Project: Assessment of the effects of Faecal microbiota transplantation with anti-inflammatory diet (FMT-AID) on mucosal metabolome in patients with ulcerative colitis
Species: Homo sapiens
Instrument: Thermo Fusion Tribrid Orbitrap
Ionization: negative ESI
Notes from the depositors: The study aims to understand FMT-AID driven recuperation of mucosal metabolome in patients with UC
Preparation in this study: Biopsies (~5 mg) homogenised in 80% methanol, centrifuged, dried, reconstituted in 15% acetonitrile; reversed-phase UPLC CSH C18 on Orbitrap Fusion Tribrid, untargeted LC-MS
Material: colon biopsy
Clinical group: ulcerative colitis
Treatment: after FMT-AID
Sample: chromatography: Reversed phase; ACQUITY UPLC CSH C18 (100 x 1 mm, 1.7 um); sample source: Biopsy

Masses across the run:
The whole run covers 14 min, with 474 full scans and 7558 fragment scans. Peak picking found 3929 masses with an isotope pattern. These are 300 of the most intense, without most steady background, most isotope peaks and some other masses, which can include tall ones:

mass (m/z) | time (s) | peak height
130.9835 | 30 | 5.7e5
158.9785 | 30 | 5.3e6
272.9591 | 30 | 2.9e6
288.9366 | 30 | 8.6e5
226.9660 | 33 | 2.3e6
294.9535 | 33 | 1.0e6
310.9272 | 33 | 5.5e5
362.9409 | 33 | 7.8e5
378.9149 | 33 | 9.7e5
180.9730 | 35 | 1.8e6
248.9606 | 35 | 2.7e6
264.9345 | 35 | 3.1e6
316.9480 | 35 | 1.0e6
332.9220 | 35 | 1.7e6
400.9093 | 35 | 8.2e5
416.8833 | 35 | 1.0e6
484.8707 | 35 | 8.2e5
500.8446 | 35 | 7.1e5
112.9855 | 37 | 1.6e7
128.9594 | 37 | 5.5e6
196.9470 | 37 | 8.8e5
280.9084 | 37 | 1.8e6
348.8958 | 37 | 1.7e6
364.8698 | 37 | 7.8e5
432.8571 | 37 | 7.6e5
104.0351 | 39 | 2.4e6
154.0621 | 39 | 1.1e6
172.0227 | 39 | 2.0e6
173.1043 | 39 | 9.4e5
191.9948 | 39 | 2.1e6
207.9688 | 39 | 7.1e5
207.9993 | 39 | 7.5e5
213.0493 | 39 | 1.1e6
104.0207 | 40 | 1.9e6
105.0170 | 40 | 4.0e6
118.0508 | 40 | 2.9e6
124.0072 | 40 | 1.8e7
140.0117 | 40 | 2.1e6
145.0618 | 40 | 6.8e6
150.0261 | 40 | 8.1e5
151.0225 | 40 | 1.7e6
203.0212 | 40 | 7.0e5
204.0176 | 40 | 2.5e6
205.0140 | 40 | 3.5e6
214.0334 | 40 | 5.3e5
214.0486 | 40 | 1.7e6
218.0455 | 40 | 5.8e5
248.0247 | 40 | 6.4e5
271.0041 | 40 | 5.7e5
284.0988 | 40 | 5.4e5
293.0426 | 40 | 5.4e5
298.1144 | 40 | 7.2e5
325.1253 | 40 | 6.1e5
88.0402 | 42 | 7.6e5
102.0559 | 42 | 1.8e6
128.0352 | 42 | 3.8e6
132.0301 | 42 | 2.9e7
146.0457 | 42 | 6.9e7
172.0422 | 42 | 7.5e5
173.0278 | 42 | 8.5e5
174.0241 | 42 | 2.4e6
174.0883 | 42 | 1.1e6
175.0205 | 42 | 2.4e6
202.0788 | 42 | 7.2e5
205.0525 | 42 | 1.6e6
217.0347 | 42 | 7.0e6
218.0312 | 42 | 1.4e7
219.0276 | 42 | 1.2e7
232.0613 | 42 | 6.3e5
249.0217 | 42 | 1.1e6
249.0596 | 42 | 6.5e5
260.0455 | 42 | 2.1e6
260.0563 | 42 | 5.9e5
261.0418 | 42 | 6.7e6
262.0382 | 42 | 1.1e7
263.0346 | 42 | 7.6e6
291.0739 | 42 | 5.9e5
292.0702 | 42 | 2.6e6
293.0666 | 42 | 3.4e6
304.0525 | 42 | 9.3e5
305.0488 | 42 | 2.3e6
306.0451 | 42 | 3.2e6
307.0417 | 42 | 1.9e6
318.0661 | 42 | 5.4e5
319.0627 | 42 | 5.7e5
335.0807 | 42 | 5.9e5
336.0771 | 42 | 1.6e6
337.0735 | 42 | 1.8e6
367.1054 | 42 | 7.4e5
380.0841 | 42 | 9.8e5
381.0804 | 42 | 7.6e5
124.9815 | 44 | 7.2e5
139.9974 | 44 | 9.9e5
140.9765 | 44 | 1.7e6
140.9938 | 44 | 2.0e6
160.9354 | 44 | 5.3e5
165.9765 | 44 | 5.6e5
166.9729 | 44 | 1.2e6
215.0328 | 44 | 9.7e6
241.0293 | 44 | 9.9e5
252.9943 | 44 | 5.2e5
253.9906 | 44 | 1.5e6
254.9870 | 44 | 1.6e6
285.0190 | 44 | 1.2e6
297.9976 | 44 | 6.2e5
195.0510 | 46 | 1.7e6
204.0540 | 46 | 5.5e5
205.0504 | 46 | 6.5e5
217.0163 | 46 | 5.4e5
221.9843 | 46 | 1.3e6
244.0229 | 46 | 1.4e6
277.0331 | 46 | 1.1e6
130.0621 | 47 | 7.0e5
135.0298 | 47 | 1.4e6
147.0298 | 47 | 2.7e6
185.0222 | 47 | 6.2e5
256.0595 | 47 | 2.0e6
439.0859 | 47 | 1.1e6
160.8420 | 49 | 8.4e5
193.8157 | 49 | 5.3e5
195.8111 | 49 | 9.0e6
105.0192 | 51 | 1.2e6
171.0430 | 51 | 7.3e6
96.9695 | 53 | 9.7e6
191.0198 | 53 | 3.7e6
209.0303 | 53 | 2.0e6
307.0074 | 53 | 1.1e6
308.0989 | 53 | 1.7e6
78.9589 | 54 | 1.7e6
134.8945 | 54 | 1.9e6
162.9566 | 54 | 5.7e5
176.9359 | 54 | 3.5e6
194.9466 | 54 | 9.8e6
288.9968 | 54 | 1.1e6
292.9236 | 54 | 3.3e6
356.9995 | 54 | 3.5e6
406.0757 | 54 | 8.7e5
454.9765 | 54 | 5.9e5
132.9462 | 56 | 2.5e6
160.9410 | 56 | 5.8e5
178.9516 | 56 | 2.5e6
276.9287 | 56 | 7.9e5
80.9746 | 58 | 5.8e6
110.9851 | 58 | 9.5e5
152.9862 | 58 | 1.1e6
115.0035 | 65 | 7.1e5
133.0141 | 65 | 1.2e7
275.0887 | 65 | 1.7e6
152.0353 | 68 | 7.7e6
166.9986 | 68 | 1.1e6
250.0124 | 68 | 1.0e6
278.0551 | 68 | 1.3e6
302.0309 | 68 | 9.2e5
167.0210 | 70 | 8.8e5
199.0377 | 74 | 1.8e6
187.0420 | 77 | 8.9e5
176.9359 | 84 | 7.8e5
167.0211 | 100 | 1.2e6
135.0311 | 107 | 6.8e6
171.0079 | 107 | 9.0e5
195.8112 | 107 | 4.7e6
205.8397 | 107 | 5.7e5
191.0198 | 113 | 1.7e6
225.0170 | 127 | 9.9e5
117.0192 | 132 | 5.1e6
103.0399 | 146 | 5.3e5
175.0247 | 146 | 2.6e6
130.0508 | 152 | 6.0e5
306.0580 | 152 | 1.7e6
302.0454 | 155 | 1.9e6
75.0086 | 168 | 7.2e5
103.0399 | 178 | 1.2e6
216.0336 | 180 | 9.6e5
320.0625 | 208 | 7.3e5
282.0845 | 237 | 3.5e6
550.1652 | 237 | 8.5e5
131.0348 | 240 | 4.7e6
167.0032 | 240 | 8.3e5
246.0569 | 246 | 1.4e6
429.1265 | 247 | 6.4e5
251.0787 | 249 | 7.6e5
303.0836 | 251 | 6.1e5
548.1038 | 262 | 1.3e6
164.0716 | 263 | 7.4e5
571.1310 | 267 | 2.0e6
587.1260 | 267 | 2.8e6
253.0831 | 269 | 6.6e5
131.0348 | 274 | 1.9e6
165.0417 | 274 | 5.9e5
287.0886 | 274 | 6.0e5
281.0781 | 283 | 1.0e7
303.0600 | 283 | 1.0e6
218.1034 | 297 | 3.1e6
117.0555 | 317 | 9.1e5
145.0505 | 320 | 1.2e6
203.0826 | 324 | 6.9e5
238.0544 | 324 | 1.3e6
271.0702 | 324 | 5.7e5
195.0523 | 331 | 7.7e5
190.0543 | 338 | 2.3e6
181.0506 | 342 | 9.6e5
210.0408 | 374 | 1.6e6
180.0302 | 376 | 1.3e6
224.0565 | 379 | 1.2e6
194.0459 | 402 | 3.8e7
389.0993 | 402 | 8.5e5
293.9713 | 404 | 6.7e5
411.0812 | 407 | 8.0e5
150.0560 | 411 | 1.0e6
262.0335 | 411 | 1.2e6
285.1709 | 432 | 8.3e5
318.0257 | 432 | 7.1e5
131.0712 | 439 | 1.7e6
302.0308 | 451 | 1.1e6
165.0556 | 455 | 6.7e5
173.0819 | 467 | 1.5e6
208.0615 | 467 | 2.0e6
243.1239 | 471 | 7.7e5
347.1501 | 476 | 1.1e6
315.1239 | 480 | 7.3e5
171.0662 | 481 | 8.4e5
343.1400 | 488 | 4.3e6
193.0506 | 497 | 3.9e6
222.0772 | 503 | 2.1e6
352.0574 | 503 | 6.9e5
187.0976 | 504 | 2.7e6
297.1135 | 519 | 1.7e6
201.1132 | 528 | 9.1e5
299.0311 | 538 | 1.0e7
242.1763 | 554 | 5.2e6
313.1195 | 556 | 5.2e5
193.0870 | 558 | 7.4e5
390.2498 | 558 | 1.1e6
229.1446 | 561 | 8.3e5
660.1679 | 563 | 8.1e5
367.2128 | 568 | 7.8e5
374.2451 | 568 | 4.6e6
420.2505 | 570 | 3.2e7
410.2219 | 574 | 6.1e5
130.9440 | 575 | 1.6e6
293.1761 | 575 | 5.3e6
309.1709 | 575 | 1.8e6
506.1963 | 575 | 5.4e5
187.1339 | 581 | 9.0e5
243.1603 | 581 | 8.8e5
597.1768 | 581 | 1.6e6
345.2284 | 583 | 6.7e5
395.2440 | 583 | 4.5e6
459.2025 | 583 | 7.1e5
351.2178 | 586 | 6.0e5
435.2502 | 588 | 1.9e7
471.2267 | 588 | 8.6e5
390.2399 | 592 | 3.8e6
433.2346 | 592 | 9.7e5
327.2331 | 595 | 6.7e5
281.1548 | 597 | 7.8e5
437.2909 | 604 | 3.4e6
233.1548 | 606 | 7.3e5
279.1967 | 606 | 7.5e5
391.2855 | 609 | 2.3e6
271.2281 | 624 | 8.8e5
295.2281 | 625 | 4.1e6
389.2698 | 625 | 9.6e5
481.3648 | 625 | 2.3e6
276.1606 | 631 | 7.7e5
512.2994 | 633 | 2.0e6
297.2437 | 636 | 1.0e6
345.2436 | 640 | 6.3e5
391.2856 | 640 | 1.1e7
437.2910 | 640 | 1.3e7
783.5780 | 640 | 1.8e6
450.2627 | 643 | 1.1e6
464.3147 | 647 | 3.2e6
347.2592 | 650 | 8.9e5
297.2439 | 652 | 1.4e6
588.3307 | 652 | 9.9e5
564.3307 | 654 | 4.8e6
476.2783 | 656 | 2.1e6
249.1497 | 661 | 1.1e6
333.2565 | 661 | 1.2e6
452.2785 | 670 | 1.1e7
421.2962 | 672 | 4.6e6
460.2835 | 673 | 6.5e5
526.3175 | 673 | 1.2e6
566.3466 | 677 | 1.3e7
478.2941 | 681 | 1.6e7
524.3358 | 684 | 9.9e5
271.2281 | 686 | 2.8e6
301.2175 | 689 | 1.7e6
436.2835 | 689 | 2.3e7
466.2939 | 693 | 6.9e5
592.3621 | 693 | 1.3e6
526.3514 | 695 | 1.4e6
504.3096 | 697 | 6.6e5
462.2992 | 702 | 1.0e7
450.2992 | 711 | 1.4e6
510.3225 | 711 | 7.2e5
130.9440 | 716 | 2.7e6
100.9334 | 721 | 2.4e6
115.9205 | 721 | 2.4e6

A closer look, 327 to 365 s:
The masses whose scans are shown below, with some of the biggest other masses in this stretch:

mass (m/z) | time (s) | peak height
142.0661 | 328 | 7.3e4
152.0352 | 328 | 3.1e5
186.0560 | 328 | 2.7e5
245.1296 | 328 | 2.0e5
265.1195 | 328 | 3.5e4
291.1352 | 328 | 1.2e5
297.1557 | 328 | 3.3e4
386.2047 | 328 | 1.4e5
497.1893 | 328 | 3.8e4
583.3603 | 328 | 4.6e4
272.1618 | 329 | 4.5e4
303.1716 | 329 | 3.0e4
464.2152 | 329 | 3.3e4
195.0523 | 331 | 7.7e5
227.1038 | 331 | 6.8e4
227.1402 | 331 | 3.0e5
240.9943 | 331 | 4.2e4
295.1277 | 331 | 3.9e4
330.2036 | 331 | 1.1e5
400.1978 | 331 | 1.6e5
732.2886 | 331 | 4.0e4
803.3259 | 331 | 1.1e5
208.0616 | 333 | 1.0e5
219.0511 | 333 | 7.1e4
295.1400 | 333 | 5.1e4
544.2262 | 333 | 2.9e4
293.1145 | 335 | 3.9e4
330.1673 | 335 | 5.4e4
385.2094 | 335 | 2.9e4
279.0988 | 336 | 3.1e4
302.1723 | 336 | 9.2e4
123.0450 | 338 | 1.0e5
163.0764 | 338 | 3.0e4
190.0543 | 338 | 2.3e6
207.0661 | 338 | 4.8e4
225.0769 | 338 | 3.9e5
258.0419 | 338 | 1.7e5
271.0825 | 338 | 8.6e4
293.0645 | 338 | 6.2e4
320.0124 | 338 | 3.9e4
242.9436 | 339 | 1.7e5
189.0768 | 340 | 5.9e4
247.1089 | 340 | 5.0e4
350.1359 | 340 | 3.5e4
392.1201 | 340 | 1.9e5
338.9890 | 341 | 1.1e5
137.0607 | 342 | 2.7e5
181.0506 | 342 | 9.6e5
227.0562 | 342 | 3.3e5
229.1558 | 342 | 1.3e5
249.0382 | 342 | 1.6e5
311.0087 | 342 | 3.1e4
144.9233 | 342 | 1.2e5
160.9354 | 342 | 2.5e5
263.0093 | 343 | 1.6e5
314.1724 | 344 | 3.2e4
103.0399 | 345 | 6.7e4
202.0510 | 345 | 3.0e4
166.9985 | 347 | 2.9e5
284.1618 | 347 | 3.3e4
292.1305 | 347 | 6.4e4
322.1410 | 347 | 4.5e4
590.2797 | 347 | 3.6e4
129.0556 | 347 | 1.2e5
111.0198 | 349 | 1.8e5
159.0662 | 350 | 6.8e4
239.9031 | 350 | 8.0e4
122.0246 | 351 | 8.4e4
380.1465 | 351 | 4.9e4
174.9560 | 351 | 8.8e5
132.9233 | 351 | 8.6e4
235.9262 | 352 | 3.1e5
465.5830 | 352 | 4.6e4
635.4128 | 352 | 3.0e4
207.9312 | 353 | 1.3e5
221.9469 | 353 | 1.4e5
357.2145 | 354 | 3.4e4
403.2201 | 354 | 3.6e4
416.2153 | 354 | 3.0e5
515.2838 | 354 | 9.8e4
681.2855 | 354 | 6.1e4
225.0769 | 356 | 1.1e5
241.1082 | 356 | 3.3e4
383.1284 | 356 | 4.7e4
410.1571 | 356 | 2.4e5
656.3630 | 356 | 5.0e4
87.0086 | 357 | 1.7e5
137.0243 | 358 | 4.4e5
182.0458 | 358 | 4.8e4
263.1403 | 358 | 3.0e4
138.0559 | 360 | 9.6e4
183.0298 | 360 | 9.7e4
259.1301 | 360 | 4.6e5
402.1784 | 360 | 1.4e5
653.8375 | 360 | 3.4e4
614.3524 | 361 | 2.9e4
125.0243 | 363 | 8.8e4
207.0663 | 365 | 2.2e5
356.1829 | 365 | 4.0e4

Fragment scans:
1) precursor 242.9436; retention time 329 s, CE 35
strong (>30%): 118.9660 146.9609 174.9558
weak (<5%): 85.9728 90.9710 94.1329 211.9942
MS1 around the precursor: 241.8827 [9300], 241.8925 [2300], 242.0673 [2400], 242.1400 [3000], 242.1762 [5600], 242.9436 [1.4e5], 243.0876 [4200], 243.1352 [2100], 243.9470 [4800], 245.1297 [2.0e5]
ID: Reads as inorganic or metal-containing ion. Estimated probability 0.80.

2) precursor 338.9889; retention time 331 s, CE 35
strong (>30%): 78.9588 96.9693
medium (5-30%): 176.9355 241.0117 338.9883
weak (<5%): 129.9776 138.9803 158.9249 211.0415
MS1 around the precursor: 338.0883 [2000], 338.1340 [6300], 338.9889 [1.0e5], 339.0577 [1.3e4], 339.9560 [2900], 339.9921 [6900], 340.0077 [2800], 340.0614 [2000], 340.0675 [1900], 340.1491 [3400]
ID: C6H13O12P2-; most likely C6H14O12P2 as [M-H]-. No structure assigned. Estimated probability 0.99.
Peak assignments:
78.9588 O3P-
96.9693 H2O4P-
241.0117 C6H10O8P- loss of H3PO4
338.9883 precursor

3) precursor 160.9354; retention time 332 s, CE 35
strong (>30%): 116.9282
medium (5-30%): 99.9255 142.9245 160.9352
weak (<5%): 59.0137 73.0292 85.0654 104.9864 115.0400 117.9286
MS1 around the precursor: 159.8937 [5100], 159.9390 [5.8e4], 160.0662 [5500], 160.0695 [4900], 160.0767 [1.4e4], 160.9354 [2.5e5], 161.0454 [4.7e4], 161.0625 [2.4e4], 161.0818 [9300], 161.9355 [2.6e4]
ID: Reads as inorganic or metal-containing ion. Estimated probability 0.80.

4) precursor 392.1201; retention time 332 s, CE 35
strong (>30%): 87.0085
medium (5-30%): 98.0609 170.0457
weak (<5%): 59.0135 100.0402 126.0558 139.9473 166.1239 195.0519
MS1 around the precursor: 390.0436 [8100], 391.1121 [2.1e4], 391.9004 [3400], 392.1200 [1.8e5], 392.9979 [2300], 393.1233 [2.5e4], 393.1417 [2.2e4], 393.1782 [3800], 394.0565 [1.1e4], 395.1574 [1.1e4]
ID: C15H22NO11-; most likely C15H23NO11 as [M-H]-. No structure assigned. Estimated probability 0.92.
Candidates for C15H23NO11 [M-H]-, with the chance of each:
CC(=O)NC1C(O)CC(O)(C(=O)O)OC1C(O)C(COC(C)=O)OC(C)=O (0.18)
CC(=O)NC1C(O)CC(O)(C(=O)O)OC1C(OC(C)=O)C(O)COC(C)=O (0.12)
CC(=O)NC(C(O)CC(=O)C(=O)O)C(O)C(OC(C)=O)C(O)COC(C)=O (0.03)
other (0.67)
Peak assignments:
87.0085 C3H3O3-
98.0609 C5H8NO-
170.0457 C7H8NO4-

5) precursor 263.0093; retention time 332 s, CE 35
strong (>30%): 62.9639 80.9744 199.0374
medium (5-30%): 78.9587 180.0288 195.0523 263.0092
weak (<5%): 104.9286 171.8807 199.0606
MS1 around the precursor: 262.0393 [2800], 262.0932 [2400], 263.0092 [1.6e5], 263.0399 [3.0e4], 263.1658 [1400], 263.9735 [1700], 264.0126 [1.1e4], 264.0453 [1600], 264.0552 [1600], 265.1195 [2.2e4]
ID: Ion formula probably C5H13O8P2-. Estimated probability 0.89.
Peak assignments:
78.9587 O3P-
80.9744 H2O3P-
263.0092 precursor

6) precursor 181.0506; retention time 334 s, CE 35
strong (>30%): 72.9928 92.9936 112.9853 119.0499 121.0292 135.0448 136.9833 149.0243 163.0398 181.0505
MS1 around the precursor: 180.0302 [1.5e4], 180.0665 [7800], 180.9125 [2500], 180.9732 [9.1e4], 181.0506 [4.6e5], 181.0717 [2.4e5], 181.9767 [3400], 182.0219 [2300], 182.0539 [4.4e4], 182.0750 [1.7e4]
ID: The ion is C9H9O4-. Estimated probability 1.00.
Peak assignments:
72.9928 C2HO3-
119.0499 C8H7O- loss of CH2O3
121.0292 C7H5O2- loss of C2H4O2
135.0448 C8H7O2- loss of CH2O2
149.0243 C8H5O3- loss of CH4O
163.0398 C9H7O3- loss of H2O
181.0505 precursor

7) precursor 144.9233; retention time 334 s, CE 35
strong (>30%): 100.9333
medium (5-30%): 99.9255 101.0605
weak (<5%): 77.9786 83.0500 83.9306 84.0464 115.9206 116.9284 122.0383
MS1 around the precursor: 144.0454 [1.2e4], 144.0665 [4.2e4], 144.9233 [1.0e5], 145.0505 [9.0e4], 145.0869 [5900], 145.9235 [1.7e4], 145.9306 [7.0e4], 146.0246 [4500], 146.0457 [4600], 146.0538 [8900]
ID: Reads as inorganic or metal-containing ion. Estimated probability 0.80. The spectrum may be mixed.

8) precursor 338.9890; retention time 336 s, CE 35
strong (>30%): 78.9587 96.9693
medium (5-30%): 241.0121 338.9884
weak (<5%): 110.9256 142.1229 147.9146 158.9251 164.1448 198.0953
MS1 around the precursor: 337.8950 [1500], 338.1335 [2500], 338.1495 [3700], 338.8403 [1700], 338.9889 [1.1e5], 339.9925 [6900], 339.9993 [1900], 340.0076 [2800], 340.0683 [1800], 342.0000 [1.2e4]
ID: C6H13O12P2-; most likely C6H14O12P2 as [M-H]-. No structure assigned. Estimated probability 0.98.
Peak assignments:
78.9587 O3P-
96.9693 H2O4P-
241.0121 C6H10O8P- loss of H3PO4
338.9884 precursor

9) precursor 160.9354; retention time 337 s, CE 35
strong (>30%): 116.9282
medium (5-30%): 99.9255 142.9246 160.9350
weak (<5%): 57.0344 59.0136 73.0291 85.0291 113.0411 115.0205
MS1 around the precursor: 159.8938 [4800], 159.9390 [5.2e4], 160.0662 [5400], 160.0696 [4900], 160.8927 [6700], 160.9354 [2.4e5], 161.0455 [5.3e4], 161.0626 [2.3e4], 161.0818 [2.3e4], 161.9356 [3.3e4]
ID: Reads as inorganic or metal-containing ion. Estimated probability 0.80.

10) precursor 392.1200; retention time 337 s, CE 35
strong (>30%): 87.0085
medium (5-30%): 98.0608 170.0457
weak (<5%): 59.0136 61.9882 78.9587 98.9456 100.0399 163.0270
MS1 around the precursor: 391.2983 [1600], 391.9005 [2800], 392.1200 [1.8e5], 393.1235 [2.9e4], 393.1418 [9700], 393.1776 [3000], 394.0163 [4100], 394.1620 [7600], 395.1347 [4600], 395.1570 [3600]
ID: C15H22NO11-; most likely C15H23NO11 as [M-H]-. No structure assigned. Estimated probability 0.92.
Candidates for C15H23NO11 [M-H]-, with the chance of each:
CC(=O)NC1C(O)CC(O)(C(=O)O)OC1C(O)C(COC(C)=O)OC(C)=O (0.18)
CC(=O)NC1C(O)CC(O)(C(=O)O)OC1C(OC(C)=O)C(O)COC(C)=O (0.12)
CC(=O)NC(C(O)CC(=O)C(=O)O)C(O)C(OC(C)=O)C(O)COC(C)=O (0.03)
other (0.67)
Peak assignments:
87.0085 C3H3O3-
98.0608 C5H8NO-
170.0457 C7H8NO4-

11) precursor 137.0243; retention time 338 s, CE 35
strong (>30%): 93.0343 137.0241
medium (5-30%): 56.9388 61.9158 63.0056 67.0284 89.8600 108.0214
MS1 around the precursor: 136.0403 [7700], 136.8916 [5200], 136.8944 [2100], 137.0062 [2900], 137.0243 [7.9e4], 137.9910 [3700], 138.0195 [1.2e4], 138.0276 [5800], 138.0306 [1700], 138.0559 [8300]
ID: Mass differences fit CO2 to 93.0343. Tentative formulas, best first: C7H5O3-, score 0.92. If right, neutral C7H6O3, [M-H]-.

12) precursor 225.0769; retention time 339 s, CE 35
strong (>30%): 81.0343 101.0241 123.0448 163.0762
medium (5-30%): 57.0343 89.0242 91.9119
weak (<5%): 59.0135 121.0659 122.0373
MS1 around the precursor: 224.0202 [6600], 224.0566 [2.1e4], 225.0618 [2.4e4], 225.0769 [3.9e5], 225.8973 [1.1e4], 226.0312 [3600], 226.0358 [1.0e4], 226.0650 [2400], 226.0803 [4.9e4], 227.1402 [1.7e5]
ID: The ion is C11H13O5-. Estimated probability 1.00.
Peak assignments:
57.0343 C3H5O-
81.0343 C5H5O-
89.0242 C3H5O3-
101.0241 C4H5O3-
121.0659 C8H9O-
123.0448 C7H7O2-
163.0762 C10H11O2- loss of CH2O3

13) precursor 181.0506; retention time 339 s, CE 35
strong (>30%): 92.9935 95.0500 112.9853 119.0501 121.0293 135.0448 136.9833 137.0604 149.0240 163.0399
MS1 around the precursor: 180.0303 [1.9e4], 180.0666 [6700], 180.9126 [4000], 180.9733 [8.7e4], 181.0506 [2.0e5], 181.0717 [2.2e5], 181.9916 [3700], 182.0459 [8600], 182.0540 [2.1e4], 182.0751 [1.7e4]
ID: The ion is C9H9O4-. Estimated probability 1.00.
Peak assignments:
95.0500 C6H7O- loss of C3H2O3
119.0501 C8H7O- loss of CH2O3
121.0293 C7H5O2- loss of C2H4O2
135.0448 C8H7O2- loss of CH2O2
137.0604 C8H9O2- loss of CO2
149.0240 C8H5O3- loss of CH4O
163.0399 C9H7O3- loss of H2O

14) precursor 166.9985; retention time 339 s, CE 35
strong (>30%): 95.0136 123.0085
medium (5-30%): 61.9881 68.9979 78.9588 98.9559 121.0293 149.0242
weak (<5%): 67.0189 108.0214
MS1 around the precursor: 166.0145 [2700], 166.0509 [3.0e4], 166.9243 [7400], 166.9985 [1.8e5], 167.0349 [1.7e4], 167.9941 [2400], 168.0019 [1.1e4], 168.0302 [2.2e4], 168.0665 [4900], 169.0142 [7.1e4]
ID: The ion is C7H3O5-. Estimated probability 1.00.
Peak assignments:
67.0189 C4H3O- loss of C3O4
68.9979 C3HO2- loss of C4H2O3
95.0136 C5H3O2- loss of C2O3

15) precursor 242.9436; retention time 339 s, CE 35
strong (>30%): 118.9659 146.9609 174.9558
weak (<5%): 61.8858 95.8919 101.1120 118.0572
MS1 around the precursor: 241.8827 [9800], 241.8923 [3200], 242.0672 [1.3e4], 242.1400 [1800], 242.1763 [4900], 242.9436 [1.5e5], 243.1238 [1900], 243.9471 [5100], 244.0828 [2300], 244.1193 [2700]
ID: Reads as inorganic or metal-containing ion. This scan alone may not settle the call. Estimated probability 0.78.

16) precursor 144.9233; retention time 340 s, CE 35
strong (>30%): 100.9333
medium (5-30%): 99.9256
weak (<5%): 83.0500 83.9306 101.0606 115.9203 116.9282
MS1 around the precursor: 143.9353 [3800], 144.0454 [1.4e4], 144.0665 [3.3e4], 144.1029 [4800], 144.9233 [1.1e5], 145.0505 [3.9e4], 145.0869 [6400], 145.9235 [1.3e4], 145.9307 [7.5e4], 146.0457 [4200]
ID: Reads as inorganic or metal-containing ion. Estimated probability 0.80.

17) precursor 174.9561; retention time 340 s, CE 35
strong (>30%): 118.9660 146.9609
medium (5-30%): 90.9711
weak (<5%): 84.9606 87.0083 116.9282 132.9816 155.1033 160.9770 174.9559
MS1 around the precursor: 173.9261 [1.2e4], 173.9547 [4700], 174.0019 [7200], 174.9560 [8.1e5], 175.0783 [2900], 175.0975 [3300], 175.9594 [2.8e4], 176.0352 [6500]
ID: Likely calcium adduct ion: CaC3H3O6-. Estimated probability 0.89.

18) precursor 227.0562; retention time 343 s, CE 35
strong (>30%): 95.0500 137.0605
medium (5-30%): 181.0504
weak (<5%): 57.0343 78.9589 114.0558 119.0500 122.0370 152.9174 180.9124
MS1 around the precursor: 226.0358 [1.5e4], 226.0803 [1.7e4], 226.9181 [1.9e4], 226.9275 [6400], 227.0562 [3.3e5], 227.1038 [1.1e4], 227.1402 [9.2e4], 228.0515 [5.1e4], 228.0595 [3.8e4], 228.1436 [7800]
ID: Elutes with scan 6, and the two masses fit one molecule, C9H10O4, as [M-H]- there and [M+HCOO]- here. So this ion is probably C10H11O6-.
Peak assignments:
95.0500 C6H7O-
137.0605 C8H9O2- loss of C2H2O4
181.0504 C9H9O4- loss of CH2O2

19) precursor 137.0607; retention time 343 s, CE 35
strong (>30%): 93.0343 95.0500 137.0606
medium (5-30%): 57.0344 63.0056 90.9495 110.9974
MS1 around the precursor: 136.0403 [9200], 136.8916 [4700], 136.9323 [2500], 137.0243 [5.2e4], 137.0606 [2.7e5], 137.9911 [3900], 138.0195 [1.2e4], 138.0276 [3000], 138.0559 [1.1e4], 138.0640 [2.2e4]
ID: C8H9O2-; most likely C8H10O2 as [M-H]-. No structure assigned. Estimated probability 0.97.
Candidates for C8H10O2 [M-H]-, with the chance of each:
1-(2-Furyl)butan-3-one, CC(=O)CCc1ccco1 (0.22)
CC(O)=C1C(=O)CC2CC12 (0.13)
hexahydropentalene-2,5-dione, O=C1CC2CC(=O)CC2C1 (0.10)
bicyclo[2.2.1]hept-2-ene-1-carboxylic acid, O=C(O)C12C=CC(CC1)C2 (0.05)
bicyclo[2.2.2]octane-2,6-dione, O=C1CC2CCC1C(=O)C2 (0.05)
other (0.45)
Peak assignments:
57.0344 C3H5O- loss of C5H4O
93.0343 C6H5O- loss of C2H4O
95.0500 C6H7O- loss of C2H2O
137.0606 precursor

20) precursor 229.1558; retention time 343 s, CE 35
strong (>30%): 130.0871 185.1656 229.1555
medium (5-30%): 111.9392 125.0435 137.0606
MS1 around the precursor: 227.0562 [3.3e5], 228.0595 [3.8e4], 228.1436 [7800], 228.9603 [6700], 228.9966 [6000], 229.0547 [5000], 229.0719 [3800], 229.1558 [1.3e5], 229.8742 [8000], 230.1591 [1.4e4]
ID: C11H21N2O3-; most likely C11H22N2O3 as [M-H]-. No structure assigned. Estimated probability 0.90. Likely class: Carboxylic acids and derivatives.
Candidates for C11H22N2O3 [M-H]-, with the chance of each:
2-(5-aminopentanoylamino)-4-methylpentanoic acid, CC(C)CC(NC(=O)CCCCN)C(=O)O (0.27)
Valylleucine, CC(C)CC(NC(=O)C(N)C(C)C)C(=O)O (0.13)
other (0.60)
Peak assignments:
130.0871 C6H12NO2- loss of C5H9NO
137.0606 C8H9O2-
185.1656 C10H21N2O- loss of CO2
229.1555 precursor

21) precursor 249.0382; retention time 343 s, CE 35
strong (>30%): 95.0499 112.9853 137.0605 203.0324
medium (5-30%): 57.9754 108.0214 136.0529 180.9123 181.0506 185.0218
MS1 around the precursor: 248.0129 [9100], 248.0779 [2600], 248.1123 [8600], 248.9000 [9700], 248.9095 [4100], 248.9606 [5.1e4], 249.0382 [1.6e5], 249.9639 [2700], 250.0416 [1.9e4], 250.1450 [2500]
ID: Comes out with scan 6, and the two masses fit one molecule, C9H10O4, as [M-H]- there and [M-H+HCOONa]- here. That would make the ion C10H10NaO6-.
Peak assignments:
95.0499 C6H7O-
112.9853 C2H2NaO4-
136.0529 C8H8O2-•
137.0605 C8H9O2-
181.0506 C9H9O4- loss of CHNaO2
185.0218 C9H6NaO3- loss of CH2O2 + H2O
203.0324 C9H8NaO4- loss of CH2O2

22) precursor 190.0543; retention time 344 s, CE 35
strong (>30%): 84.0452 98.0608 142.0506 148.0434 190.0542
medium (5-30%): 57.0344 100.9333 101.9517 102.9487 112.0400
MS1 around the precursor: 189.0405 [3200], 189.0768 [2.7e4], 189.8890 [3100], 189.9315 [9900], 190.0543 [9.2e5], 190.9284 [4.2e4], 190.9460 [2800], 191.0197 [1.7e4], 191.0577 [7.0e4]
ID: N-acetyl-dl-methionine, C7H13NO3S, [M-H]-, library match (level 2). SMILES CSCCC(N=C(C)O)C(=O)O.
Peak assignments:
57.0344 C3H5O-
84.0452 C4H6NO-
98.0608 C5H8NO- loss of C2H4O2S
112.0400 C5H6NO2- loss of C2H6OS
142.0506 C6H8NO3- loss of CH4S
148.0434 C5H10NO2S- loss of C2H2O
190.0542 precursor

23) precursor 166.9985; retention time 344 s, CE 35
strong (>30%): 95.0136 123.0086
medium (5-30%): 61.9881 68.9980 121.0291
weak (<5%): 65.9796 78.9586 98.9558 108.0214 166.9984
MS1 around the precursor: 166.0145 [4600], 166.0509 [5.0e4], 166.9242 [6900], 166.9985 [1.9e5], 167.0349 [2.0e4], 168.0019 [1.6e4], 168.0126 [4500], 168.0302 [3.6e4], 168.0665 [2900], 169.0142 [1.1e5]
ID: C7H3O5-; most likely C7H4O5 as [M-H]-. No structure assigned. Estimated probability 0.98.
Candidates for C7H4O5 [M-H]-, with the chance of each:
6-hydroxy-3,4-dioxocyclohexa-1,5-diene-1-carboxylic acid, O=C(O)C1=CC(=O)C(=O)C=C1O (0.37)
6-formyl-4-oxopyran-2-carboxylic acid, O=Cc1cc(=O)cc(C(=O)O)o1 (0.10)
2-oxo-3-(5-oxofuran-2-ylidene)propanoic acid, O=C1C=CC(=CC(=O)C(=O)O)O1 (0.07)
3-(2,5-dioxofuran-3-yl)prop-2-enoic acid, O=C(O)C=CC1=CC(=O)OC1=O (0.04)
other (0.42)
Peak assignments:
68.9980 C3HO2- loss of C4H2O3
95.0136 C5H3O2- loss of C2O3
166.9984 precursor

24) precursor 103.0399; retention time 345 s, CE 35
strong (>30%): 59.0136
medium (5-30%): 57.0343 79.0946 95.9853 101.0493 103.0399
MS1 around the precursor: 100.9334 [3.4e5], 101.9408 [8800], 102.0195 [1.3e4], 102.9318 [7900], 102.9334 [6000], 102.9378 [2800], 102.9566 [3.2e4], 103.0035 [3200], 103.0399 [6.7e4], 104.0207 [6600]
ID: The ion is C4H7O3-. Estimated probability 0.93.
Peak assignments:
57.0343 C3H5O- loss of CH2O2
59.0136 C2H3O2- loss of C2H4O
103.0399 precursor

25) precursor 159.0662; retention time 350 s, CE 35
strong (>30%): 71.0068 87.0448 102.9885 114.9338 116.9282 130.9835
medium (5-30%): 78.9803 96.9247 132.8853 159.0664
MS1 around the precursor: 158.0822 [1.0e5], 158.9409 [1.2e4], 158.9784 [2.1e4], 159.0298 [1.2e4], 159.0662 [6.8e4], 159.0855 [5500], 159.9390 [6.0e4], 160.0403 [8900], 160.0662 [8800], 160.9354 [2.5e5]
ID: The ion is C7H11O4-. This scan alone may not settle the call. Some main peaks are unassigned, so the spectrum may be mixed.

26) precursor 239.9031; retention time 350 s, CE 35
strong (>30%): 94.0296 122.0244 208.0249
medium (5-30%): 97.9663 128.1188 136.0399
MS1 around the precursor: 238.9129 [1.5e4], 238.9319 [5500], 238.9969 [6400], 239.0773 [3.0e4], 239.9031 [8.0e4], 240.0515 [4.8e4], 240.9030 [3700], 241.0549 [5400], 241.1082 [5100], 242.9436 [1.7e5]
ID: Likely iron adduct ion: FeC3H4O7S-. This scan alone may not settle the call. Estimated probability 0.78.

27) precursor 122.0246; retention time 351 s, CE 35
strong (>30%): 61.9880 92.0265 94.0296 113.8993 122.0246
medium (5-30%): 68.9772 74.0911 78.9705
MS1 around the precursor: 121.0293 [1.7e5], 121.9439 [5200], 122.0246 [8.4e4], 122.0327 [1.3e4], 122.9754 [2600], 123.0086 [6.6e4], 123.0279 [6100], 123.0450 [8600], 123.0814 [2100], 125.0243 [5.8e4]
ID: Ion formula probably C6H4NO2-.

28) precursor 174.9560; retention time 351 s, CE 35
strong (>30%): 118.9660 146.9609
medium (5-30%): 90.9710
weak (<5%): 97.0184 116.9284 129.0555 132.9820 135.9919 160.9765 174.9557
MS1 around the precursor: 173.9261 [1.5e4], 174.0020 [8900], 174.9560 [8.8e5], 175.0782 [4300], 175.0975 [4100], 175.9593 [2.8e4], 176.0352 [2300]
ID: Likely calcium adduct ion: CaC3H3O6-. Estimated probability 0.89.

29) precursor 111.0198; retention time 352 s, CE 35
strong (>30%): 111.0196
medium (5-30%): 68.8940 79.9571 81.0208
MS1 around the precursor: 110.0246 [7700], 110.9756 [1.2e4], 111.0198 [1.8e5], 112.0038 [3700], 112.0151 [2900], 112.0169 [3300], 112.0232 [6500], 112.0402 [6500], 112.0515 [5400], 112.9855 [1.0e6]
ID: Ion formula probably C4H3N2O2-. This scan alone may not settle the call.

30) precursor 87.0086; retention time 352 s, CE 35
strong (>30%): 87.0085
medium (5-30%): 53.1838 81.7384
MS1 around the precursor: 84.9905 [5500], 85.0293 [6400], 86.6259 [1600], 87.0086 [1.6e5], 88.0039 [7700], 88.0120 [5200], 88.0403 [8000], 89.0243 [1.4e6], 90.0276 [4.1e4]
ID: The ion is C3H3O3-. May be an in-source fragment.

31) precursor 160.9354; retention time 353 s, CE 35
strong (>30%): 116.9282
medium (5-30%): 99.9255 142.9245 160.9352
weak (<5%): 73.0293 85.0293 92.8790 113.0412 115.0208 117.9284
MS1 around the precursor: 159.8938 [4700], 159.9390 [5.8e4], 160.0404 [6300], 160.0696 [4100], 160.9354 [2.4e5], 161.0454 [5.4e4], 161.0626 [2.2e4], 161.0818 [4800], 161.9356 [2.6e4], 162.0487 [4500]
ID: Reads as inorganic or metal-containing ion. Estimated probability 0.80.

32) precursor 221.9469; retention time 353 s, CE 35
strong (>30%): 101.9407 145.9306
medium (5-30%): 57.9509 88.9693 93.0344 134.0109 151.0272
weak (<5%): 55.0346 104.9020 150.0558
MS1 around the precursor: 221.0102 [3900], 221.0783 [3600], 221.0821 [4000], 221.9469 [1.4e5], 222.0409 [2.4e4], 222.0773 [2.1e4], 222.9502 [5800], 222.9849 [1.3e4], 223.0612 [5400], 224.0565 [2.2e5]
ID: Reads as inorganic or metal-containing ion. Estimated probability 0.80.

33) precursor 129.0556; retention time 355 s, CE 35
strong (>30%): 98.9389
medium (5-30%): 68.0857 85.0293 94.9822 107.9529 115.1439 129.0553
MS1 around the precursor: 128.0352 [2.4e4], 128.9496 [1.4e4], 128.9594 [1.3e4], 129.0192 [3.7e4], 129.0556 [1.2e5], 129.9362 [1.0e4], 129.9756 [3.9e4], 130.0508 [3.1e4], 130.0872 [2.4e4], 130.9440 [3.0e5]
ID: The ion is C6H9O3-. This scan alone may not settle the call. Some main peaks are unassigned, so the spectrum may be mixed.

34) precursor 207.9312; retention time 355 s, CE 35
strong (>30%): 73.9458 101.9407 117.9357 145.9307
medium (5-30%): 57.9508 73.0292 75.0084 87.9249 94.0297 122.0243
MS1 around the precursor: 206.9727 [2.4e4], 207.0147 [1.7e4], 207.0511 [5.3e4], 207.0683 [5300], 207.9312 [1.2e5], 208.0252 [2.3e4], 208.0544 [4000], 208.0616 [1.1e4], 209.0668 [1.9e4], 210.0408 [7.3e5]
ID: Reads as inorganic or metal-containing ion. Estimated probability 0.80.

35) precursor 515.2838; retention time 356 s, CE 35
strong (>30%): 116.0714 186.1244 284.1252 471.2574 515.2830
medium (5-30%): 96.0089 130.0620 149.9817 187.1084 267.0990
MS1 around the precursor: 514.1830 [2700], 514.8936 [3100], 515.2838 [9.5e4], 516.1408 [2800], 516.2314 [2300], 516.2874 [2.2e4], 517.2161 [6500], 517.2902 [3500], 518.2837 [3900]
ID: C22H39N6O8-; most likely C22H40N6O8 as [M-H]-. No structure assigned. This scan alone may not settle the call. Estimated probability 0.93.
Peak assignments:
96.0089 C4H2NO2-
116.0714 C5H10NO2-
130.0620 C4H8N3O2-
186.1244 C8H16N3O2-
187.1084 C8H15N2O3-
284.1252 C12H18N3O5-
515.2830 precursor

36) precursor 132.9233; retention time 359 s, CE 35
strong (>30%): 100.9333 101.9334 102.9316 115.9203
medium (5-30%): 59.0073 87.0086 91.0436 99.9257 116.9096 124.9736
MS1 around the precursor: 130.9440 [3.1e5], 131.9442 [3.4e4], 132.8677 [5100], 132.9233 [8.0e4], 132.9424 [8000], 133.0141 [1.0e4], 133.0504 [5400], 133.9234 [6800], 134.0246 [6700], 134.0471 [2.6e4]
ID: Reads as inorganic or metal-containing ion. Estimated probability 0.80.

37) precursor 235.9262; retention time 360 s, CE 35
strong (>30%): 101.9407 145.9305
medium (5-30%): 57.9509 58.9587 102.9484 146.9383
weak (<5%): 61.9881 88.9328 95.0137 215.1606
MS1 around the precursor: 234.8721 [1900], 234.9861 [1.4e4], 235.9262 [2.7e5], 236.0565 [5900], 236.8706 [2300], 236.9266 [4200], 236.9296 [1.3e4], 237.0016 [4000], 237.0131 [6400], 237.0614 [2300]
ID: Reads as inorganic or metal-containing ion. Estimated probability 0.80.

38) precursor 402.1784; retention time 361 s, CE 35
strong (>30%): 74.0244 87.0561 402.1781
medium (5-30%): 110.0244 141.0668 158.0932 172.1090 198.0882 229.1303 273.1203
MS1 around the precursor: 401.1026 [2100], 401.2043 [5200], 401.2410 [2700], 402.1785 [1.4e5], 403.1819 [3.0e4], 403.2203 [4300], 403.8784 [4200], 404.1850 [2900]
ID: C19H24N5O5-; most likely C19H25N5O5 as [M-H]-. No structure assigned. Estimated probability 0.98.
Candidates for C19H25N5O5 [M-H]-, with the chance of each:
CC(N)C(=O)NC(C)C(=O)NC(Cc1c[nH]c2ccccc12)C(=O)NCC(=O)O (in silico) (0.22)
other (0.78)
Peak assignments:
74.0244 C2H4NO2-
87.0561 C3H7N2O-
110.0244 C5H4NO2-
141.0668 C6H9N2O2-
158.0932 C6H12N3O2-
172.1090 C7H14N3O2-
198.0882 C8H12N3O3-
229.1303 C9H17N4O3-
273.1203 C10H17N4O5-
402.1781 precursor

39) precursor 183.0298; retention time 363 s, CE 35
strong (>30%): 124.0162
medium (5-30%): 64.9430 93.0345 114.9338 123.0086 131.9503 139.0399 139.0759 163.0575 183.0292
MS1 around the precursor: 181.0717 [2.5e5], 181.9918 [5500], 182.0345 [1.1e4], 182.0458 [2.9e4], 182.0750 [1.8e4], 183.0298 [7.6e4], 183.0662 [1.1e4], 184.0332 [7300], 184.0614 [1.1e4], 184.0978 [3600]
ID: The ion is C8H7O5-. Estimated probability 1.00. Likely class: Benzene and substituted derivatives.
Peak assignments:
93.0345 C6H5O- loss of C2H2O4
124.0162 C6H4O3-•
139.0399 C7H7O3- loss of CO2
183.0292 precursor

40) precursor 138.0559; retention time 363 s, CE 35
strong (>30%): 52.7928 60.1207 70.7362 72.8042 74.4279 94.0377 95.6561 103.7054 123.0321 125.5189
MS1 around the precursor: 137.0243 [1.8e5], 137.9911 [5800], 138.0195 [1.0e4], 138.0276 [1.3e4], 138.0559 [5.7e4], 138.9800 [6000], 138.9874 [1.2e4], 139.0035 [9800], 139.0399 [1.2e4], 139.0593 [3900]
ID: C7H8NO2-; most likely C7H9NO2 as [M-H]-. No structure assigned. Some main peaks are unassigned, so the spectrum may be mixed.

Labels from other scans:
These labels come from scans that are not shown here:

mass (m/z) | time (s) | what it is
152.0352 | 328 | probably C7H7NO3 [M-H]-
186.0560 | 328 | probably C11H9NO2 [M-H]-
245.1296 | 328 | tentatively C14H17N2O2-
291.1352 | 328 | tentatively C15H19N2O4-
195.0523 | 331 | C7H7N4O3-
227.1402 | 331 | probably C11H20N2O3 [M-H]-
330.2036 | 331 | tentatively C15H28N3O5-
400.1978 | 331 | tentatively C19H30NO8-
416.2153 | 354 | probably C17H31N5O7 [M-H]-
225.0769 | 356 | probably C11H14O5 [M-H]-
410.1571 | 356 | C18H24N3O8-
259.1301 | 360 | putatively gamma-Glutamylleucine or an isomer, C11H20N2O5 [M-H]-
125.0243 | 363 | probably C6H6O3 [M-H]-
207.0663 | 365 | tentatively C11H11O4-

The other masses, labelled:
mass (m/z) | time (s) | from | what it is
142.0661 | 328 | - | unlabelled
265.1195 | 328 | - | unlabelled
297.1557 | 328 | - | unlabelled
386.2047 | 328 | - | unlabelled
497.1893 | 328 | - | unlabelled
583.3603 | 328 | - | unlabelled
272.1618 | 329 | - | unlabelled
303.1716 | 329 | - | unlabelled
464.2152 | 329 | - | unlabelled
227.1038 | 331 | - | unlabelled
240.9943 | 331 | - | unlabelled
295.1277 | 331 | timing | probably [M-H+HCOONa]- of the molecule that gives 227.1402 (C11H20N2O3)
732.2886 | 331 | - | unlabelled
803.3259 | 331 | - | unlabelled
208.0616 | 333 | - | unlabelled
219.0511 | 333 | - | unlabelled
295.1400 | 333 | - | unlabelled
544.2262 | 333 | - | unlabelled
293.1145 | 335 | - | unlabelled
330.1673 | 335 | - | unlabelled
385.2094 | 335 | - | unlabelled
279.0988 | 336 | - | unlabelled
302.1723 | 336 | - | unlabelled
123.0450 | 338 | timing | probably an in-source fragment of the molecule that gives 225.0769 (C11H14O5)
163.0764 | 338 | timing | probably an in-source fragment of the molecule that gives 225.0769 (C11H14O5)
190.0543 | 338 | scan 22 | putatively N-acetyl-dl-methionine, C7H13NO3S [M-H]-
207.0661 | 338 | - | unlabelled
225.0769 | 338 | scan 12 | C11H13O5-, which with 271.0825, 293.0645, 123.0450 and 163.0764 fits [M-H]- of C11H14O5
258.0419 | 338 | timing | probably [M-H+HCOONa]- of the molecule that gives 190.0543 (putatively N-acetyl-dl-methionine)
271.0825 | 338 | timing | probably [M+HCOO]- of the molecule that gives 225.0769 (C11H14O5)
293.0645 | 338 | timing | probably [M-H+HCOONa]- of the molecule that gives 225.0769 (C11H14O5)
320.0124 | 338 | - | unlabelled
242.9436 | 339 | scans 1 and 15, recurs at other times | probably an inorganic or metal-containing ion (perhaps background, or a peak's tail)
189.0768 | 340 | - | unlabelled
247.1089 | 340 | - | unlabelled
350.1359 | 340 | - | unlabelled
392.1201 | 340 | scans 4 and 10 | probably C15H23NO11 [M-H]-
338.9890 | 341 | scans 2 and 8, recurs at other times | probably C6H14O12P2 [M-H]- (perhaps background, or a peak's tail)
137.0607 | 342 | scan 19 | probably C8H10O2 [M-H]-
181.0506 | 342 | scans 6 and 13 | C9H9O4-, which with 227.0562 and 249.0382 fits [M-H]- of C9H10O4
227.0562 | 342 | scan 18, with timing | probably [M+HCOO]- of the molecule that gives 181.0506 (C9H10O4)
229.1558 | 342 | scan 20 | probably C11H22N2O3 [M-H]-
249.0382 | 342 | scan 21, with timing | probably [M-H+HCOONa]- of the molecule that gives 181.0506 (C9H10O4)
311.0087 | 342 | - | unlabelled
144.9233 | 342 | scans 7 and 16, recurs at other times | probably an inorganic or metal-containing ion (perhaps background, or a peak's tail)
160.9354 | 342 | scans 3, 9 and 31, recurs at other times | probably an inorganic or metal-containing ion (perhaps background, or a peak's tail)
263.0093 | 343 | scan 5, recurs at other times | tentatively C5H13O8P2- (perhaps background, or a peak's tail)
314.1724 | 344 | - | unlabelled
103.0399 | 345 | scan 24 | C4H7O3-
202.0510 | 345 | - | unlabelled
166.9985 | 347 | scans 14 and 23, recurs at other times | probably C7H4O5 [M-H]- (perhaps background, or a peak's tail)
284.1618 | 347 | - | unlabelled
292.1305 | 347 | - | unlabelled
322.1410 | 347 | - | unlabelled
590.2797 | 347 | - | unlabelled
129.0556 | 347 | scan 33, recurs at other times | probably C6H9O3- (the spectrum may be mixed) (perhaps background, or a peak's tail)
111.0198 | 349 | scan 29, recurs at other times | tentatively C4H3N2O2- (perhaps background, or a peak's tail)
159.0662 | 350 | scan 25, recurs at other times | probably C7H11O4- (the spectrum may be mixed) (perhaps background, or a peak's tail)
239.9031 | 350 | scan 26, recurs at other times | probably an iron adduct ion (perhaps background, or a peak's tail)
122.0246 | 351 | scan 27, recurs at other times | tentatively C6H4NO2- (perhaps background, or a peak's tail)
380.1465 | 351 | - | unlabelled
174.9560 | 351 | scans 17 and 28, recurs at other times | probably a calcium adduct ion (perhaps background, or a peak's tail)
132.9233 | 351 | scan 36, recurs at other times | probably an inorganic or metal-containing ion (perhaps background, or a peak's tail)
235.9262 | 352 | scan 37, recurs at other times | probably an inorganic or metal-containing ion (perhaps background, or a peak's tail)
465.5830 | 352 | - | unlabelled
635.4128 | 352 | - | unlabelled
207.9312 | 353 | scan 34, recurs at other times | probably an inorganic or metal-containing ion (perhaps background, or a peak's tail)
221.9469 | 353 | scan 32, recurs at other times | probably an inorganic or metal-containing ion (perhaps background, or a peak's tail)
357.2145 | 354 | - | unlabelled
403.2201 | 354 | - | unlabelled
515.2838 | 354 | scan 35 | probably C22H40N6O8 [M-H]-
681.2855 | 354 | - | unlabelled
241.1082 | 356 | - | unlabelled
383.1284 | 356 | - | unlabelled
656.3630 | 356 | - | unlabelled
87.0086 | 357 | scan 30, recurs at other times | probably C3H3O3- (perhaps background, or a peak's tail)
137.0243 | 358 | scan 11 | unlabelled
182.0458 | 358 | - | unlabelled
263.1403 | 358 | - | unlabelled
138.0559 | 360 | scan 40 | probably C7H9NO2 [M-H]- (the spectrum may be mixed)
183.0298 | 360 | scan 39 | C8H7O5-
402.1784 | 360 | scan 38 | probably C19H25N5O5 [M-H]-
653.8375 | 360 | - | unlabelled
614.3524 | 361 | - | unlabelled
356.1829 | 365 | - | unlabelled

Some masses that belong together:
- At 331 s, 2 masses probably come from one molecule, C11H20N2O3: 227.1402 [M-H]- and 295.1277 [M-H+HCOONa]-.
- At 338 s, 2 masses probably come from one molecule, putatively N-acetyl-dl-methionine (C7H13NO3S): 190.0543 [M-H]- and 258.0419 [M-H+HCOONa]-.
- At 338 s, 5 masses probably come from one molecule, C11H14O5: 225.0769 [M-H]-, 271.0825 [M+HCOO]-, 293.0645 [M-H+HCOONa]-, 123.0450 fragment and 163.0764 fragment.
- At 342 s, 3 masses probably come from one molecule, C9H10O4: 181.0506 [M-H]-, 227.0562 [M+HCOO]- and 249.0382 [M-H+HCOONa]-.